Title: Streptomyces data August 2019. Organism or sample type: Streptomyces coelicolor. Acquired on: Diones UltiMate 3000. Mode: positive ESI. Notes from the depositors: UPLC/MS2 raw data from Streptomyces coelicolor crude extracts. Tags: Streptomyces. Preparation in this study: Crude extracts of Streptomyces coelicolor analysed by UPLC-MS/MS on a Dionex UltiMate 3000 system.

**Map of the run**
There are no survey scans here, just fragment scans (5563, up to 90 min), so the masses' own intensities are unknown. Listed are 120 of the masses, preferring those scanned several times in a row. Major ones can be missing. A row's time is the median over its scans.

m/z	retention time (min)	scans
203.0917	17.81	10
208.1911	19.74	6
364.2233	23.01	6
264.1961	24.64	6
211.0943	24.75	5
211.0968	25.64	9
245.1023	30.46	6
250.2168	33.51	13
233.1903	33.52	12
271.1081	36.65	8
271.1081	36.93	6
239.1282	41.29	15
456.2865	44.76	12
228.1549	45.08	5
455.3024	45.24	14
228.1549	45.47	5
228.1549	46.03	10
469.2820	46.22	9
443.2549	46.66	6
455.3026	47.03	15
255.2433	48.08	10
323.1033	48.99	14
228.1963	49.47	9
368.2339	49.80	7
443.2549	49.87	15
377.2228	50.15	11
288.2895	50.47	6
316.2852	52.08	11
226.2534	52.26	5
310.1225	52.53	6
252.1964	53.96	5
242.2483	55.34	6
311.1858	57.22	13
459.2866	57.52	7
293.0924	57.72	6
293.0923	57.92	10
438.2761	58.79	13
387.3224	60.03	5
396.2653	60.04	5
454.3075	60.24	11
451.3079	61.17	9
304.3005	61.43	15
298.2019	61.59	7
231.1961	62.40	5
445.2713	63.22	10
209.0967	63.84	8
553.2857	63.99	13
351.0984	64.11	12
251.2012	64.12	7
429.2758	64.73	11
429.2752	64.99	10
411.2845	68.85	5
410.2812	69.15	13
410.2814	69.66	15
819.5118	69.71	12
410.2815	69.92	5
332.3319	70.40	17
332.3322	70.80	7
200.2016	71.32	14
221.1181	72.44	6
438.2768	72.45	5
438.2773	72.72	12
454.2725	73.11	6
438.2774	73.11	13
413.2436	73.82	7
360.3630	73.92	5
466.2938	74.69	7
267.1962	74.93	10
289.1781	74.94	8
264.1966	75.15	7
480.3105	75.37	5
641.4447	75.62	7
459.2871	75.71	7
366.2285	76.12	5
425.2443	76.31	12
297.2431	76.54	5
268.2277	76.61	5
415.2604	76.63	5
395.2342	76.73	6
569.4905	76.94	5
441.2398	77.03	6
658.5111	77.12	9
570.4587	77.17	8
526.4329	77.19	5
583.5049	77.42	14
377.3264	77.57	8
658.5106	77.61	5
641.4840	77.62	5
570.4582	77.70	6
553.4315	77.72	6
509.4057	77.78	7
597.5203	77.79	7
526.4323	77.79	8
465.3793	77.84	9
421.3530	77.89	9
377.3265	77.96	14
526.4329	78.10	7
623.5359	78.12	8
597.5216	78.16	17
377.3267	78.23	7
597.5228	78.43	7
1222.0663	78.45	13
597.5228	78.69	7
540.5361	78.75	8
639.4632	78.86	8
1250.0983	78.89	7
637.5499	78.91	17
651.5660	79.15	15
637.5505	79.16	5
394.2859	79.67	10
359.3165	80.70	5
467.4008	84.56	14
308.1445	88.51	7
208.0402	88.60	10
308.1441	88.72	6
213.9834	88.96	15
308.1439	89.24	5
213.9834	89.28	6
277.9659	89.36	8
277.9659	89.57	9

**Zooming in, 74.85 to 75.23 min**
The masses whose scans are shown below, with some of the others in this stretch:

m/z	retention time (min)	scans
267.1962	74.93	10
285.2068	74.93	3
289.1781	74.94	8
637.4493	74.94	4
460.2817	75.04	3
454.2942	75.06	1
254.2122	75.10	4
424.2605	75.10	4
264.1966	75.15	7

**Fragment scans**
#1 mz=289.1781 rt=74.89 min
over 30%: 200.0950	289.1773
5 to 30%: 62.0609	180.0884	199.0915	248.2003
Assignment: Ion formula probably C16H26NaO3+. This ion alone may not settle the call. Some main peaks are unassigned, so the spectrum may be mixed.

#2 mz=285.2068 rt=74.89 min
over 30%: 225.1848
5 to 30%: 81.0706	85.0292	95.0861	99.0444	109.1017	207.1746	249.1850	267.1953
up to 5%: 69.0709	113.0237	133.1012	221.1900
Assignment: C16H29O4+; most likely C16H28O4 as [M+H]+. No structure assigned. Estimated probability 0.89.
Annotated peaks:
  69.0709 = C5H9+
  81.0706 = C6H9+
  85.0292 = C4H5O2+
  95.0861 = C7H11+
  99.0444 = C5H7O2+
  109.1017 = C8H13+
  113.0237 = C5H5O3+
  133.1012 = C10H13+
  207.1746 = C14H23O+ (C2H6O3 lost)
  221.1900 = C15H25O+ (CH2O2 + H2O lost)
  225.1848 = C14H25O2+ (C2H4O2 lost)
  249.1850 = C16H25O2+ (2 H2O lost)
  267.1953 = C16H27O3+ (H2O lost)
Chance of each structure for C16H28O4 [M+H]+:
  13% CCCCCCCCCCCC(=O)CC(=O)CC(=O)O (in silico)
  4% 13,15-dioxohexadecanoic acid, CC(=O)CC(=O)CCCCCCCCCCCC(=O)O
  83% none of these

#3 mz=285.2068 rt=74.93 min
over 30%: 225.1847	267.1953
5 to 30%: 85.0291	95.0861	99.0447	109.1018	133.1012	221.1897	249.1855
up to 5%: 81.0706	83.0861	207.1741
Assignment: C16H29O4+; most likely C16H28O4 as [M+H]+. No structure assigned. Estimated probability 0.89.
Annotated peaks:
  81.0706 = C6H9+
  83.0861 = C6H11+
  85.0291 = C4H5O2+
  95.0861 = C7H11+
  99.0447 = C5H7O2+
  109.1018 = C8H13+
  133.1012 = C10H13+
  207.1741 = C14H23O+ (C2H6O3 lost)
  221.1897 = C15H25O+ (CH2O2 + H2O lost)
  225.1847 = C14H25O2+ (C2H4O2 lost)
  249.1855 = C16H25O2+ (2 H2O lost)
  267.1953 = C16H27O3+ (H2O lost)
Chance of each structure for C16H28O4 [M+H]+:
  13% CCCCCCCCCCCC(=O)CC(=O)CC(=O)O (in silico)
  4% 13,15-dioxohexadecanoic acid, CC(=O)CC(=O)CCCCCCCCCCCC(=O)O
  83% none of these

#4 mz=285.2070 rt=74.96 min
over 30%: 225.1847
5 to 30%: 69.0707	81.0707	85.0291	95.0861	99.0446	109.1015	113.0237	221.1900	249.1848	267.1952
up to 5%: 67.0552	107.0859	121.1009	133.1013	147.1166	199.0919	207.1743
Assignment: C16H29O4+; most likely C16H28O4 as [M+H]+. No structure assigned. Estimated probability 0.89.
Annotated peaks:
  67.0552 = C5H7+
  69.0707 = C5H9+
  81.0707 = C6H9+
  85.0291 = C4H5O2+
  95.0861 = C7H11+
  99.0446 = C5H7O2+
  107.0859 = C8H11+
  109.1015 = C8H13+
  113.0237 = C5H5O3+
  121.1009 = C9H13+
  133.1013 = C10H13+
  147.1166 = C11H15+
  207.1743 = C14H23O+ (C2H6O3 lost)
  221.1900 = C15H25O+ (CH2O2 + H2O lost)
  225.1847 = C14H25O2+ (C2H4O2 lost)
  249.1848 = C16H25O2+ (2 H2O lost)
  267.1952 = C16H27O3+ (H2O lost)
Chance of each structure for C16H28O4 [M+H]+:
  13% CCCCCCCCCCCC(=O)CC(=O)CC(=O)O (in silico)
  4% 13,15-dioxohexadecanoic acid, CC(=O)CC(=O)CCCCCCCCCCCC(=O)O
  83% none of these

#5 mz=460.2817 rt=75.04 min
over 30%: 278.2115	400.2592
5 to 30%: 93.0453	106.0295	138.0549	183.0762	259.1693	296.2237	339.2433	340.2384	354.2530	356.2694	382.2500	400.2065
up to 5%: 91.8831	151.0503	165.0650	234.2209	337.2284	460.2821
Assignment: Ion formula probably C25H38N3O5+. Estimated probability 0.53.
Annotated peaks:
  93.0453 = C5H5N2+
  106.0295 = C6H4NO+
  138.0549 = C7H8NO2+
  151.0503 = C7H7N2O2+
  183.0762 = C8H11N2O3+
  234.2209 = C16H28N+
  259.1693 = C17H23O2+
  278.2115 = C17H28NO2+
  296.2237 = C17H30NO3+
  337.2284 = C22H29N2O+
  339.2433 = C22H31N2O+
  340.2384 = C21H30N3O+
  354.2530 = C22H32N3O+
  356.2694 = C22H34N3O+
  382.2500 = C23H32N3O2+ (C2H6O3 lost)
  400.2592 = C23H34N3O3+ (C2H4O2 lost)
  460.2821 = C25H38N3O5+ precursor

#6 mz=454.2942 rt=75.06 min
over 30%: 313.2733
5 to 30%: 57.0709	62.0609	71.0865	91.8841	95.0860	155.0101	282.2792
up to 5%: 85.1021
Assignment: Fragments are those of a lysophosphatidylethanolamine. Mass fits LPE 16:0, C21H44NO7P, as [M+H]+.
Annotated peaks:
  57.0709 = C4H9+
  62.0609 = C2H8NO+
  71.0865 = C5H11+
  85.1021 = C6H13+
  95.0860 = C7H11+
  155.0101 = C3H8O5P+
  282.2792 = C18H36NO+
  313.2733 = C19H37O3+

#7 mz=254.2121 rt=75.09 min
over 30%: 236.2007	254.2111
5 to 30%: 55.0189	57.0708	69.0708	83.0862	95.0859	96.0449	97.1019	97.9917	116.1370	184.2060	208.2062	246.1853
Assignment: Composition C15H28NO2+; not identified further. Estimated probability 1.00.
Annotated peaks:
  55.0189 = C3H3O+
  57.0708 = C4H9+
  69.0708 = C5H9+
  83.0862 = C6H11+
  95.0859 = C7H11+
  96.0449 = C5H6NO+
  97.1019 = C7H13+
  184.2060 = C12H26N+ (C3H2O2 lost)
  208.2062 = C14H26N+ (CH2O2 lost)
  236.2007 = C15H26NO+ (H2O lost)
  254.2111 = C15H28NO2+ precursor

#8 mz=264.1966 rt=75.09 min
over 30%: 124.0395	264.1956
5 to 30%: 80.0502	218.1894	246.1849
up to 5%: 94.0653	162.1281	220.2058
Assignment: C16H26NO2+; most likely C16H25NO2 as [M+H]+. No structure assigned. Estimated probability 0.75.
Annotated peaks:
  80.0502 = C5H6N+
  94.0653 = C6H8N+
  124.0395 = C6H6NO2+
  162.1281 = C11H16N+
  220.2058 = C15H26N+ (CO2 lost)
  246.1849 = C16H24NO+ (H2O lost)
  264.1956 = C16H26NO2+ precursor

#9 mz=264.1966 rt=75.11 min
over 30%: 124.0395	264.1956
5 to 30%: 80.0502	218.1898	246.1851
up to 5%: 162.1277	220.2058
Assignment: C16H26NO2+; most likely C16H25NO2 as [M+H]+. No structure assigned. Estimated probability 0.75.
Annotated peaks:
  80.0502 = C5H6N+
  124.0395 = C6H6NO2+
  162.1277 = C11H16N+
  218.1898 = C15H24N+ (CH2O2 lost)
  220.2058 = C15H26N+ (CO2 lost)
  246.1851 = C16H24NO+ (H2O lost)
  264.1956 = C16H26NO2+ precursor

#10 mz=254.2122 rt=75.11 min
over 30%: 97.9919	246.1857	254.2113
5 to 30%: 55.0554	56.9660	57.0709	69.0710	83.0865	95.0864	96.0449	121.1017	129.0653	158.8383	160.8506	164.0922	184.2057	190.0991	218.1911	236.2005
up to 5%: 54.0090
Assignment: Ion formula probably C15H28NO2+.

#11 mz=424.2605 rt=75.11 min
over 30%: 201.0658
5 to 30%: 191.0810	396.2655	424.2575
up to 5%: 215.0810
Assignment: Mass differences fit CO to 396.2655. Ranked ion formulas (unconfirmed): C25H34N3O3+, score 0.85. Top candidate: [M+H]+ of C25H33N3O3. Under C25H34N3O3+: fragment formulas: 396.2655 C24H34N3O2+, 215.0810 C12H11N2O2+, 201.0658 C11H9N2O2+, 191.0810 C10H11N2O2+.

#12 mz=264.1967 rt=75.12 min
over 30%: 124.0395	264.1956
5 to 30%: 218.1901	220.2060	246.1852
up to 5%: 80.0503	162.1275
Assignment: C16H26NO2+; most likely C16H25NO2 as [M+H]+. No structure assigned. Estimated probability 0.75.
Annotated peaks:
  80.0503 = C5H6N+
  124.0395 = C6H6NO2+
  162.1275 = C11H16N+
  218.1901 = C15H24N+ (CH2O2 lost)
  220.2060 = C15H26N+ (CO2 lost)
  246.1852 = C16H24NO+ (H2O lost)
  264.1956 = C16H26NO2+ precursor

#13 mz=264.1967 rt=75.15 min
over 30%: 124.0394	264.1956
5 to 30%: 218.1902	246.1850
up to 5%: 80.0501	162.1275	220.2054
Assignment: C16H26NO2+; most likely C16H25NO2 as [M+H]+. No structure assigned. Estimated probability 0.75.
Annotated peaks:
  80.0501 = C5H6N+
  124.0394 = C6H6NO2+
  162.1275 = C11H16N+
  218.1902 = C15H24N+ (CH2O2 lost)
  220.2054 = C15H26N+ (CO2 lost)
  246.1850 = C16H24NO+ (H2O lost)
  264.1956 = C16H26NO2+ precursor

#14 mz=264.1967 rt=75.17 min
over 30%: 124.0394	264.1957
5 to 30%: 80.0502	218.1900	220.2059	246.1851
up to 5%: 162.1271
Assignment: C16H26NO2+; most likely C16H25NO2 as [M+H]+. No structure assigned. Estimated probability 0.75.
Annotated peaks:
  80.0502 = C5H6N+
  124.0394 = C6H6NO2+
  162.1271 = C11H16N+
  218.1900 = C15H24N+ (CH2O2 lost)
  220.2059 = C15H26N+ (CO2 lost)
  246.1851 = C16H24NO+ (H2O lost)
  264.1957 = C16H26NO2+ precursor

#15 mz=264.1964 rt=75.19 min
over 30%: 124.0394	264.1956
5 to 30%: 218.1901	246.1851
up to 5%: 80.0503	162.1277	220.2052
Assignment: C16H26NO2+; most likely C16H25NO2 as [M+H]+. No structure assigned. Estimated probability 0.75.
Annotated peaks:
  80.0503 = C5H6N+
  124.0394 = C6H6NO2+
  162.1277 = C11H16N+
  218.1901 = C15H24N+ (CH2O2 lost)
  246.1851 = C16H24NO+ (H2O lost)
  264.1956 = C16H26NO2+ precursor

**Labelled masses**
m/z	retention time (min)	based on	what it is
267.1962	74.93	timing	probably [M+H-H2O]+ of the molecule that gives 285.2068 (C16H28O4)
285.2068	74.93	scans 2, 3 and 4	probably C16H28O4 [M+H]+
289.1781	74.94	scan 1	tentatively C16H26NaO3+ (the spectrum may be mixed)
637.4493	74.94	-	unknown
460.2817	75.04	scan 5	tentatively C25H38N3O5+
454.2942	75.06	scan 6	LPE 16:0, C21H44NO7P [M+H]+
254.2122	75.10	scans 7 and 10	C15H28NO2+
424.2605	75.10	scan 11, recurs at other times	unknown (perhaps background, or a peak's tail)
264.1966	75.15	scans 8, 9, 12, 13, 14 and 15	probably C16H25NO2 [M+H]+

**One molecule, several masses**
- At 74.93 min, 2 masses probably come from one molecule, C16H28O4: 285.2068 [M+H]+ and 267.1962 [M+H-H2O]+.